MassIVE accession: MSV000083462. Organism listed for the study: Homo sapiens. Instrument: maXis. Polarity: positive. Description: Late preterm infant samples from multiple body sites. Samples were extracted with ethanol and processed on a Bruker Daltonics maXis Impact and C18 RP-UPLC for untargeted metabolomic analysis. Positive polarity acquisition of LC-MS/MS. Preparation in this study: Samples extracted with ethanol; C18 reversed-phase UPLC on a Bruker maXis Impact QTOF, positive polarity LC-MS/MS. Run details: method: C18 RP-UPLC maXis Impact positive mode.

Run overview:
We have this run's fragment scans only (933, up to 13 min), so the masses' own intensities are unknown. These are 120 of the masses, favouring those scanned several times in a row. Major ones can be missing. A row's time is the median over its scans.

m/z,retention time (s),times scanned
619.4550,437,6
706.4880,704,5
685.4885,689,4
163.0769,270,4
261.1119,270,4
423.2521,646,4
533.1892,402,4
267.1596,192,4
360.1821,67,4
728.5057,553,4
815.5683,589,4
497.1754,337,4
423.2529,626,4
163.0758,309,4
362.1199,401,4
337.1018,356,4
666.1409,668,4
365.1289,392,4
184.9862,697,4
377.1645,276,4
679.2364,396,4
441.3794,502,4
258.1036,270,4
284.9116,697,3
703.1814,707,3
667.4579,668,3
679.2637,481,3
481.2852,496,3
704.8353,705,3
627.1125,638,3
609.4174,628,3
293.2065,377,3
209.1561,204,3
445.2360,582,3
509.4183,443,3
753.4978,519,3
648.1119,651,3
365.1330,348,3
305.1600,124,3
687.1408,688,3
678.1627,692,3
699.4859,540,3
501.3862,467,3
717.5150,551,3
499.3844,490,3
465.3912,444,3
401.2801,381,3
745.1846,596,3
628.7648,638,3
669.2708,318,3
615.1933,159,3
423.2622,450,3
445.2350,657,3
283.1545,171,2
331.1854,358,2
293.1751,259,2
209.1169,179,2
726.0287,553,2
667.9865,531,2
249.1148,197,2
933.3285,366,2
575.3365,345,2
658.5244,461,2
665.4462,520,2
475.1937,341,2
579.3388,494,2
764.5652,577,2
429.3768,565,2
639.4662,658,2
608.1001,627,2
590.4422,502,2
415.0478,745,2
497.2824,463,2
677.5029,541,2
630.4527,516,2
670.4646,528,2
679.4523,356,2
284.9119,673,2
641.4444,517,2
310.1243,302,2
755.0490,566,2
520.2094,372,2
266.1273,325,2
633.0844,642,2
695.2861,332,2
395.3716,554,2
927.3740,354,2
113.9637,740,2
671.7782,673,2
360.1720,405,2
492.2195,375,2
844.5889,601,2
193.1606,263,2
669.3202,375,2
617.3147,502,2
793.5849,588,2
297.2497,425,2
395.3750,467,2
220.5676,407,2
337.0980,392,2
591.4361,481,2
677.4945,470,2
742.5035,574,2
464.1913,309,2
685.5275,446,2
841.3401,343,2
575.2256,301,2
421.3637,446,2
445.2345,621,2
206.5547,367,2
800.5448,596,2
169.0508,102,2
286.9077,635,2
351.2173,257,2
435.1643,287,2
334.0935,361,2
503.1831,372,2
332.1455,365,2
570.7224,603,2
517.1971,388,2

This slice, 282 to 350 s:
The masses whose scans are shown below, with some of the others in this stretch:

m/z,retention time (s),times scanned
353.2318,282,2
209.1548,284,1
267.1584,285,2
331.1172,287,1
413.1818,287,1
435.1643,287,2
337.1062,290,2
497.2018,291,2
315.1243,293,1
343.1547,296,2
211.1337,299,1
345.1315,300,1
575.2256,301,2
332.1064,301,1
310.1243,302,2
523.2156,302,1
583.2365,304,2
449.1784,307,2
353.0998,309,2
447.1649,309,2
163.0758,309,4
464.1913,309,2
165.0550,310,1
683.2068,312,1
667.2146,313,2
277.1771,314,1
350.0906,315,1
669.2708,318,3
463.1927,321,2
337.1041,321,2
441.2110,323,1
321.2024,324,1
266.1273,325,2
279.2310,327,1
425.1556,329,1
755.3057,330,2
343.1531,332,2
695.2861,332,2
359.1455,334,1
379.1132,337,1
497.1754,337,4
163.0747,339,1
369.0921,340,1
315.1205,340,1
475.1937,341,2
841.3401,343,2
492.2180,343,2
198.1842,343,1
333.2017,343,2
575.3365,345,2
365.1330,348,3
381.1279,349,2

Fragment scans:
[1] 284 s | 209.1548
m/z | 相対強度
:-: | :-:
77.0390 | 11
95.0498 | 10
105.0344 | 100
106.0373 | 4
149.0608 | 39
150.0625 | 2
Ion formula C13H21O2+; adduct and structure open. Estimated probability 0.99.
Annotated peaks: 105.0344 = C7H5O+; 95.0498 = C6H7O+; 77.0390 = C6H5+

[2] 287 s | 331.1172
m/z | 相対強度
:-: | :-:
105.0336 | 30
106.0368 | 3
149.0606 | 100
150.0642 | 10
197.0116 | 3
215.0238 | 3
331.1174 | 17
Likely formula C18H18O6 ([M+H]+, ion C18H19O6+). Estimated probability 0.94. Class: Benzene and substituted derivatives.
Annotated peaks: 331.1174 = precursor; 149.0606 = C9H9O2+; 105.0336 = C7H5O+
Possible structures for C18H18O6 [M+H]+ (probability): O=C(OCCOOCCOC(=O)c1ccccc1)c1ccccc1 (in silico) (11%); O=C(OCCOCCOC(=O)c1ccccc1O)c1ccccc1 (in silico) (4%); none of these (85%)

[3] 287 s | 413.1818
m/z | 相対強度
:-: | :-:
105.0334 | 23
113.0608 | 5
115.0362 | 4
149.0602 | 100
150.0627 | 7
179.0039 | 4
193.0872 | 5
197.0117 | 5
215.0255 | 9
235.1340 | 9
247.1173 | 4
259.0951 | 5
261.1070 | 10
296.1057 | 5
Best ion formula, uncertain: C20H29O9+. Estimated probability 0.66.
Annotated peaks: 235.1340 = C14H19O3+; 193.0872 = C11H13O3+; 149.0602 = C9H9O2+; 113.0608 = C6H9O2+; 105.0334 = C7H5O+

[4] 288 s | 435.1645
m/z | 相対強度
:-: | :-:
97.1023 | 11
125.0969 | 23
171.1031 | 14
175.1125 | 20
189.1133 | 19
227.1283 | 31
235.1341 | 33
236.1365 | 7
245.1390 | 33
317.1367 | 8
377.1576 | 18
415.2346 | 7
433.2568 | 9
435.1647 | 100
Best ion formula, uncertain: C20H28NaO9+. This scan alone may not settle the call. Estimated probability 0.73.
Annotated peaks: 435.1647 = precursor; 235.1341 = C14H19O3+; 189.1133 = C9H17O4+; 175.1125 = C12H15O+; 171.1031 = C9H15O3+; 125.0969 = C8H13O+; 97.1023 = C7H13+

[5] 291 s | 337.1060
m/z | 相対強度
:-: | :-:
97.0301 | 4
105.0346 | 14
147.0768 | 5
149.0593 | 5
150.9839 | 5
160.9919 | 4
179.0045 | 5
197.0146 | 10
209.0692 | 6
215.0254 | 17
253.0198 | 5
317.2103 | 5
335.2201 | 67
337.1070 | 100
Best ion formula, uncertain: C18H18NaO5+. This scan alone may not settle the call.

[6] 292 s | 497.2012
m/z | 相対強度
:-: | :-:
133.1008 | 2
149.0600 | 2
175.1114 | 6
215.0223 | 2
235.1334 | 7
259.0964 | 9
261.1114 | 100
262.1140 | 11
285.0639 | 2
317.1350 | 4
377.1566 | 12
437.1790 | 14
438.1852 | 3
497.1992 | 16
Likely formula C22H34O11 ([M+Na]+, ion C22H34NaO11+). This scan alone may not settle the call. Estimated probability 0.83.
Annotated peaks: 437.1790 = C20H30NaO9+ (C2H4O2 lost)

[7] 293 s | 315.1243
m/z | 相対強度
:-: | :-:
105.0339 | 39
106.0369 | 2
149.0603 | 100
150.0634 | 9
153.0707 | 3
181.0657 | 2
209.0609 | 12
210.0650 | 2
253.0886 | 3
[M+H]+ of C18H18O5; probably Diethylene glycol dibenzoate, O=C(OCCOCCOC(=O)c1ccccc1)c1ccccc1 or a near isomer. Estimated probability 0.89.
Annotated peaks: 209.0609 = C14H9O2+; 149.0603 = C9H9O2+; 105.0339 = C7H5O+
Possible structures for C18H18O5 [M+H]+ (probability): Diethylene glycol dibenzoate, O=C(OCCOCCOC(=O)c1ccccc1)c1ccccc1 (48%); none of these (52%)

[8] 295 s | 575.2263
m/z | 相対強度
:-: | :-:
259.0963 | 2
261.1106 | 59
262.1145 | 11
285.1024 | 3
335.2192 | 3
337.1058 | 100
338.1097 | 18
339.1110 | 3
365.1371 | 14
Best ion formula, uncertain: C31H36NaO9+. Estimated probability 0.60.

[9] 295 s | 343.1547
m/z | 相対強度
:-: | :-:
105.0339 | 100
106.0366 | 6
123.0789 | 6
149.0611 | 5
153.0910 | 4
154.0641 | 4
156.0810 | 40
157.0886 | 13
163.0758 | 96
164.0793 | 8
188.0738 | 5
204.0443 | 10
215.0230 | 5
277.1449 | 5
Ion formula C20H23O5+; adduct and structure open. Estimated probability 0.99. Class: Benzene and substituted derivatives.
Annotated peaks: 277.1449 = C16H21O4+ (C4H2O lost); 163.0758 = C10H11O2+; 153.0910 = C9H13O2+; 149.0611 = C9H9O2+; 123.0789 = C8H11O+; 105.0339 = C7H5O+

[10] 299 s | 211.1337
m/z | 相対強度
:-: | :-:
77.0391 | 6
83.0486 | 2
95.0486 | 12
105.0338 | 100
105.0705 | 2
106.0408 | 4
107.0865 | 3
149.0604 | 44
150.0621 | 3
Likely formula C12H18O3 ([M+H]+, ion C12H19O3+). Estimated probability 0.85.
Annotated peaks: 149.0604 = C9H9O2+; 105.0338 = C7H5O+; 95.0486 = C6H7O+; 77.0391 = C6H5+

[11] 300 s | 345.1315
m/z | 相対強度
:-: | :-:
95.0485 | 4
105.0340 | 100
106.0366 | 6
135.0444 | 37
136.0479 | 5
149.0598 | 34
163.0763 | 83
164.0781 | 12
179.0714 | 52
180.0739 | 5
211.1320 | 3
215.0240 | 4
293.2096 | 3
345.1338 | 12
Candidate ion formulas, none certain: C14H21N2O8+ 0.09.

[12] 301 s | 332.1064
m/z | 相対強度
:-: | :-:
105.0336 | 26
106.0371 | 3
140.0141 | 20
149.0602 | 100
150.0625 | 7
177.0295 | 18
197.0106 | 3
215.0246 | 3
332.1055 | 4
No confident match or formula.

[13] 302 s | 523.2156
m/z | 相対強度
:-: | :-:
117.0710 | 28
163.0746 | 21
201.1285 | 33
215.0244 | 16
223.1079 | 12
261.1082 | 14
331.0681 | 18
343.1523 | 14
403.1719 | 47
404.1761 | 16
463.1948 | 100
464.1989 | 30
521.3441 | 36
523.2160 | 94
Likely formula C24H36O11 ([M+Na]+, ion C24H36NaO11+). Estimated probability 0.89.
Annotated peaks: 523.2160 = precursor; 463.1948 = C22H32NaO9+ (C2H4O2 lost); 343.1523 = C18H24NaO5+; 261.1082 = C13H18NaO4+; 223.1079 = C14H16NaO+; 201.1285 = C14H17O+; 117.0710 = C9H9+

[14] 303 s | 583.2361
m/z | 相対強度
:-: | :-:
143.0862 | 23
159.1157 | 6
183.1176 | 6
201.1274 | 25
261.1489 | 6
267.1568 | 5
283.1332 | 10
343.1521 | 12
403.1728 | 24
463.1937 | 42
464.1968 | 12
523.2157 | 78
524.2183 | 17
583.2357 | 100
Best ion formula, uncertain: C26H40NaO13+. Estimated probability 0.58.
Annotated peaks: 583.2357 = precursor; 523.2157 = C24H36NaO11+ (C2H4O2 lost); 403.1728 = C20H28NaO7+; 343.1521 = C18H24NaO5+; 183.1176 = C14H15+; 143.0862 = C11H11+

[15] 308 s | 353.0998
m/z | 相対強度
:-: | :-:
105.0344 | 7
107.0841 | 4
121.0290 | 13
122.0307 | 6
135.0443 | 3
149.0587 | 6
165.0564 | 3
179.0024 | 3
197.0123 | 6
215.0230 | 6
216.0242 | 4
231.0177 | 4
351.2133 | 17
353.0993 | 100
Ion formula C18H18NaO6+; adduct and structure open. Another ion of the same compound would help confirm this.

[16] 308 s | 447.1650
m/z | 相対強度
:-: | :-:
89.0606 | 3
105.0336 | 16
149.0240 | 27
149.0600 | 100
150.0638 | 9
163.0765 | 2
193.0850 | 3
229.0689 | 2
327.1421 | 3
Ion formula C23H27O9+; adduct and structure open. Another ion of the same compound would help confirm this. Estimated probability 0.95.
Annotated peaks: 149.0600 = C9H9O2+; 149.0240 = C8H5O3+; 105.0336 = C7H5O+

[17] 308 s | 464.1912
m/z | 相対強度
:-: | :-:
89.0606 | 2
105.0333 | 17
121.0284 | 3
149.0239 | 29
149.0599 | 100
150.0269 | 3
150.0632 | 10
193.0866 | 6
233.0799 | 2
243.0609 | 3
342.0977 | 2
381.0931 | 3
Likely formula C23H26O9 ([M+NH4]+, ion C23H30NO9+). Estimated probability 0.98. Class: Benzene and substituted derivatives.
Annotated peaks: 193.0866 = C11H13O3+; 149.0599 = C9H9O2+; 149.0239 = C8H5O3+; 105.0333 = C7H5O+
Possible structures for C23H26O9 [M+NH4]+ (probability): O=C(OCCOCCOC(=O)c1ccccc1C(=O)OCCOCCO)c1ccccc1 (in silico) (23%); none of these (77%)

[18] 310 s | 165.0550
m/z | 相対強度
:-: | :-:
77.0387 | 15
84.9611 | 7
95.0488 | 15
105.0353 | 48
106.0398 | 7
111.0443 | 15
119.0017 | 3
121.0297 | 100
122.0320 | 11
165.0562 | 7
Ion formula C9H9O3+; adduct and structure open. Estimated probability 0.99.
Annotated peaks: 165.0562 = precursor; 121.0297 = C7H5O2+ (C2H4O lost); 111.0443 = C6H7O2+ (C3H2O lost); 105.0353 = C7H5O+ (C2H4O2 lost); 95.0488 = C6H7O+ (C3H2O2 lost); 77.0387 = C6H5+ (C3H4O3 lost)

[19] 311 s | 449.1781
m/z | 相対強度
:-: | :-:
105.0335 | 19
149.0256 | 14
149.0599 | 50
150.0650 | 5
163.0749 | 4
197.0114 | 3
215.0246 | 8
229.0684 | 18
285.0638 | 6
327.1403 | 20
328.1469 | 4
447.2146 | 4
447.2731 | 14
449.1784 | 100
Best ion formula, uncertain: C21H30NaO9+. Estimated probability 0.51.
Annotated peaks: 449.1784 = precursor; 327.1403 = C14H24NaO7+; 285.0638 = C12H13O8+; 149.0599 = C9H9O2+; 105.0335 = C7H5O+

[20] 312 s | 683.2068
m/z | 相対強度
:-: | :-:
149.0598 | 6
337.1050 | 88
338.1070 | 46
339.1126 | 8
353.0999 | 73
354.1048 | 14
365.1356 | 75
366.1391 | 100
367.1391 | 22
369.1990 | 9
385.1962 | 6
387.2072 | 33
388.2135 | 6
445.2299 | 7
Ion formula C36H36NaO12+; adduct and structure open. Estimated probability 0.94.
Annotated peaks: 149.0598 = C9H9O2+

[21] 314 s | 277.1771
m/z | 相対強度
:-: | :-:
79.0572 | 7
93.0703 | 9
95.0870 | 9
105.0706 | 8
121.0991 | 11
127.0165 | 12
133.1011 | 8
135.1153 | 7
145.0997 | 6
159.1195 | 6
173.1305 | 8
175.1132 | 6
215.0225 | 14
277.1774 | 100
Ion formula C17H25O3+; adduct and structure open. This scan alone may not settle the call. Estimated probability 0.92.
Annotated peaks: 277.1774 = precursor; 175.1132 = C12H15O+; 145.0997 = C11H13+; 135.1153 = C10H15+; 133.1011 = C10H13+; 105.0706 = C8H9+; 95.0870 = C7H11+; 93.0703 = C7H9+

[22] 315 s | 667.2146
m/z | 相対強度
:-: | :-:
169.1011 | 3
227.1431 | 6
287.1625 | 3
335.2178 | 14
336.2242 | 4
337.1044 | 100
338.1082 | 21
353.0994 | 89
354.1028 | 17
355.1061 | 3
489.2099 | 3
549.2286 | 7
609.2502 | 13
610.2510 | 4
Candidate ion formulas, none certain: C36H36NaO11+ 0.10.

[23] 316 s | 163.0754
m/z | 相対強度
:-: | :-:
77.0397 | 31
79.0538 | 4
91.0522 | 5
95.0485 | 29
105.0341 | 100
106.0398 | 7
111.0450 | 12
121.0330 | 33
Ion formula C10H11O2+; adduct and structure open. Estimated probability 0.99.
Annotated peaks: 111.0450 = C6H7O2+ (C4H4 lost); 105.0341 = C7H5O+ (C3H6O lost); 95.0485 = C6H7O+ (C4H4O lost); 77.0397 = C6H5+ (C4H6O2 lost)

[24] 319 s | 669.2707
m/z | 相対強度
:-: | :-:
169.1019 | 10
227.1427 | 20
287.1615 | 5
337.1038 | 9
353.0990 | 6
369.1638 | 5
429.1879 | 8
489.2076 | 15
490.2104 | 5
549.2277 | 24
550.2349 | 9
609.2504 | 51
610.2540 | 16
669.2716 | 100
Best ion formula, uncertain: C30H46NaO15+. This scan alone may not settle the call. Estimated probability 0.72.
Annotated peaks: 669.2716 = precursor; 609.2504 = C28H42NaO13+ (C2H4O2 lost); 489.2076 = C24H34NaO9+; 429.1879 = C22H30NaO7+; 369.1638 = C20H26NaO5+; 169.1019 = C13H13+

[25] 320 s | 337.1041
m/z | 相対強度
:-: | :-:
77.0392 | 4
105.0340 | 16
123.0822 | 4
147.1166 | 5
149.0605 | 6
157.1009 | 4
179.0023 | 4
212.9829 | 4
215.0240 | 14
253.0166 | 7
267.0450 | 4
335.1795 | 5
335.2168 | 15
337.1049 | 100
[M+Na]+ of C18H18O5, probably Diethylene glycol dibenzoate, O=C(OCCOCCOC(=O)c1ccccc1)c1ccccc1.

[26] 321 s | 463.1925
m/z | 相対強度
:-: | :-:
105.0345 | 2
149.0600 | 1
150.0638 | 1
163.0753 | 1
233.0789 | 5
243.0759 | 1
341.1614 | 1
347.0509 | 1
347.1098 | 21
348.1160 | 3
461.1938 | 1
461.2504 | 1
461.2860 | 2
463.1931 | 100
Likely formula C22H32O9 ([M+Na]+, ion C22H32NaO9+). Estimated probability 0.86.
Annotated peaks: 463.1931 = precursor; 347.1098 = C16H20NaO7+; 163.0753 = C10H11O2+; 149.0600 = C9H9O2+; 105.0345 = C7H5O+

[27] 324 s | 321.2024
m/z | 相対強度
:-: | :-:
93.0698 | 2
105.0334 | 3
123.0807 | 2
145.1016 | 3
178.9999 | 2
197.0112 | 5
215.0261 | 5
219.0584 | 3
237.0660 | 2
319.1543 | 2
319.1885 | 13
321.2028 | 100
Best ion formula, uncertain: C19H29O4+.

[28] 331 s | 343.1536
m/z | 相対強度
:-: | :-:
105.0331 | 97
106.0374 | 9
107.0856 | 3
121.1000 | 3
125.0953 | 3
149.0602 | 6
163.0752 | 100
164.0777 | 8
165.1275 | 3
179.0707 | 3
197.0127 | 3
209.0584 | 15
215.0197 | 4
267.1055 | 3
[M+H]+ of C20H22O5; best candidate, uncertain: Di(propylene glycol) dibenzoate, CC(COCC(C)OC(=O)c1ccccc1)OC(=O)c1ccccc1. Estimated probability 0.59. Class: Benzene and substituted derivatives.
Annotated peaks: 209.0584 = C14H9O2+; 163.0752 = C10H11O2+; 149.0602 = C9H9O2+; 105.0331 = C7H5O+
Possible structures for C20H22O5 [M+H]+ (probability): Di(propylene glycol) dibenzoate, CC(COCC(C)OC(=O)c1ccccc1)OC(=O)c1ccccc1 (59%); 2-(2-benzoyloxypropoxy)propyl benzoate, CC(COC(=O)c1ccccc1)OCC(C)OC(=O)c1ccccc1 (11%); 3-(3-benzoyloxypropoxy)propyl benzoate, O=C(OCCCOCCCOC(=O)c1ccccc1)c1ccccc1 (10%); 2-(1-benzoyloxypropan-2-yloxy)propyl benzoate, CC(COC(=O)c1ccccc1)OC(C)COC(=O)c1ccccc1 (9%); none of these (11%)

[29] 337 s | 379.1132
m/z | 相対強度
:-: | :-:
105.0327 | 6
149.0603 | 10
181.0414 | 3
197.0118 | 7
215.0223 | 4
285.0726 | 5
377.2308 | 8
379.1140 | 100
Best ion formula, uncertain: C20H20NaO6+. This scan alone may not settle the call.

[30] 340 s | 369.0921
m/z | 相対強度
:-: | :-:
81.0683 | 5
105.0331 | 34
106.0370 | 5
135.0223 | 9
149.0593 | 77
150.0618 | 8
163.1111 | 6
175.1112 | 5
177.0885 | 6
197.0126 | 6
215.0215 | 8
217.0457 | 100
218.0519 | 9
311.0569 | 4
Candidate ion formulas, none certain: C15H17N2O9+ 0.39; C13H18N2NaO9+ 0.20.

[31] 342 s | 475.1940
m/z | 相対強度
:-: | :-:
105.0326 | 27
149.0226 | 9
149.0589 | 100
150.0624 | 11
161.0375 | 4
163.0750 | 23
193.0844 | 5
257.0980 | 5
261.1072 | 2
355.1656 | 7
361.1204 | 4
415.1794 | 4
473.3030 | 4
Likely formula C25H30O9 ([M+H]+, ion C25H31O9+). Estimated probability 0.84. Class: Benzene and substituted derivatives. Another ion of the same compound would help confirm this.
Annotated peaks: 415.1794 = C23H27O7+ (C2H4O2 lost); 257.0980 = C19H13O+; 193.0844 = C11H13O3+; 163.0750 = C10H11O2+; 149.0589 = C9H9O2+; 149.0226 = C8H5O3+; 105.0326 = C7H5O+

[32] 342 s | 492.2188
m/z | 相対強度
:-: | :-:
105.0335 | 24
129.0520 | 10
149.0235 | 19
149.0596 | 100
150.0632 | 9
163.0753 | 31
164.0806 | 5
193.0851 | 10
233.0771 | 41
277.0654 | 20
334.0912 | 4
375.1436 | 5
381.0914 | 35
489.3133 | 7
Comes out with scan 31, and together they fit one molecule, C25H30O9, as [M+H]+ there and [M+NH4]+ here. That would make the ion C25H34NO9+.
Annotated peaks: 375.1436 = C20H23O7+; 334.0912 = C16H16NO7+; 193.0851 = C11H13O3+; 163.0753 = C10H11O2+; 149.0596 = C9H9O2+; 149.0235 = C8H5O3+; 105.0335 = C7H5O+

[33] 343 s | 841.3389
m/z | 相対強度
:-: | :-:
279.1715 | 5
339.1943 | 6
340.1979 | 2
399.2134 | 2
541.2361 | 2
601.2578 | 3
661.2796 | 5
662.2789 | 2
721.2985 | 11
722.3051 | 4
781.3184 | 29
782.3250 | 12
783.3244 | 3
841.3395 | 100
Mass differences fit C2H4O2 to 781.3184, C6H12O6 to 661.2796.

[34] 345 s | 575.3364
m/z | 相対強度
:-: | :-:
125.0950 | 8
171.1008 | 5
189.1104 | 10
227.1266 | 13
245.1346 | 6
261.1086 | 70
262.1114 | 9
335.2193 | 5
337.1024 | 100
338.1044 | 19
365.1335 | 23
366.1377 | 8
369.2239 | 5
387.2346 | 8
Best ion formula, uncertain: C29H51O11+. This scan alone may not settle the call. Much of the strong signal is not assigned to this ion.

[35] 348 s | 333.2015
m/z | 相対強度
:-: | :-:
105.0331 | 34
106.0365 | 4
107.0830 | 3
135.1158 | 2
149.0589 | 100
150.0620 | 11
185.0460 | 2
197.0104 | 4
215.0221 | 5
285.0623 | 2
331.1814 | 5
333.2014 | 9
Best ion formula, uncertain: C18H30NaO4+. Another ion of the same compound would help confirm this. Estimated probability 0.89.

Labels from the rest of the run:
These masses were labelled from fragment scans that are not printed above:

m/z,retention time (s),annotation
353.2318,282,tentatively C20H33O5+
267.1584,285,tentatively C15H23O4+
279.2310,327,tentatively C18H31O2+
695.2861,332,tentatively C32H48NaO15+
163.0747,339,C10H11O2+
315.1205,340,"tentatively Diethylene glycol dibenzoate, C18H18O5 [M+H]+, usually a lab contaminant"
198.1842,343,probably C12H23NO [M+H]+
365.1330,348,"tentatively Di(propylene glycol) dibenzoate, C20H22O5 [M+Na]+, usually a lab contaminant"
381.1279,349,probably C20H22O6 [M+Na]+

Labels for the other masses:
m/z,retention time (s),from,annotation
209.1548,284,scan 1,C13H21O2+
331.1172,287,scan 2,probably C18H18O6 [M+H]+
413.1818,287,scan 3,tentatively C20H29O9+
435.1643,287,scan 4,tentatively C20H28NaO9+
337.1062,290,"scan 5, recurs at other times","tentatively C18H18NaO5+ (perhaps background, or a peak's tail)"
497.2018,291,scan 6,probably C22H34O11 [M+Na]+
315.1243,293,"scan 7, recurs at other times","likely Diethylene glycol dibenzoate or an isomer, C18H18O5 [M+H]+, usually a lab contaminant (perhaps background, or a peak's tail)"
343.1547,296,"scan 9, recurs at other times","C20H23O5+ (perhaps background, or a peak's tail)"
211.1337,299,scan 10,probably C12H18O3 [M+H]+
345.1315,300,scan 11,unassigned
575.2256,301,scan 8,tentatively C31H36NaO9+
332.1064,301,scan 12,unassigned
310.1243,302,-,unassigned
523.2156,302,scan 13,probably C24H36O11 [M+Na]+
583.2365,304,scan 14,tentatively C26H40NaO13+
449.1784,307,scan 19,tentatively C21H30NaO9+
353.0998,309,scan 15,probably C18H18NaO6+
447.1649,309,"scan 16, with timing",probably [M+H]+ of the molecule that gives 464.1913 (C23H26O9)
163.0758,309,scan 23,C10H11O2+
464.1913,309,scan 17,probably C23H26O9 [M+NH4]+
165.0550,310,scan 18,C9H9O3+
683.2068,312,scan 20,C36H36NaO12+
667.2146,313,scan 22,unassigned
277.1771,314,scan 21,probably C17H25O3+
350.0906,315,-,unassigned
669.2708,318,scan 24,tentatively C30H46NaO15+
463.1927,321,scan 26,probably C22H32O9 [M+Na]+
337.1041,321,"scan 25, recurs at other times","likely Diethylene glycol dibenzoate, C18H18O5 [M+Na]+, usually a lab contaminant (perhaps background, or a peak's tail)"
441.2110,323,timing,probably [M+H]+ of the molecule that gives 463.1927 (C22H32O9)
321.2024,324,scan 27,tentatively C19H29O4+
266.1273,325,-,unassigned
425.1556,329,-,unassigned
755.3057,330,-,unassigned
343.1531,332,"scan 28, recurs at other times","tentatively Di(propylene glycol) dibenzoate, C20H22O5 [M+H]+, usually a lab contaminant (perhaps background, or a peak's tail)"
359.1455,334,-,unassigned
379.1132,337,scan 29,tentatively C20H20NaO6+
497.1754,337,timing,probably [M+Na]+ of the molecule that gives 475.1937 (C25H30O9)
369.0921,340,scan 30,unassigned
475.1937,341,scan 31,probably C25H30O9 [M+H]+
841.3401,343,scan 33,unassigned
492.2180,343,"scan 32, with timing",probably [M+NH4]+ of the molecule that gives 475.1937 (C25H30O9)
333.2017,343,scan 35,tentatively C18H30NaO4+
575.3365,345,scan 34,tentatively C29H51O11+ (the spectrum may be mixed)

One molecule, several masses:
- At 309 s, 2 masses probably come from one molecule, C23H26O9: 464.1913 [M+NH4]+ and 447.1649 [M+H]+.
- At 321 s, 2 masses probably come from one molecule, C22H32O9: 463.1927 [M+Na]+ and 441.2110 [M+H]+.
- At 341 s, 3 masses probably come from one molecule, C25H30O9: 475.1937 [M+H]+, 497.1754 [M+Na]+ and 492.2180 [M+NH4]+.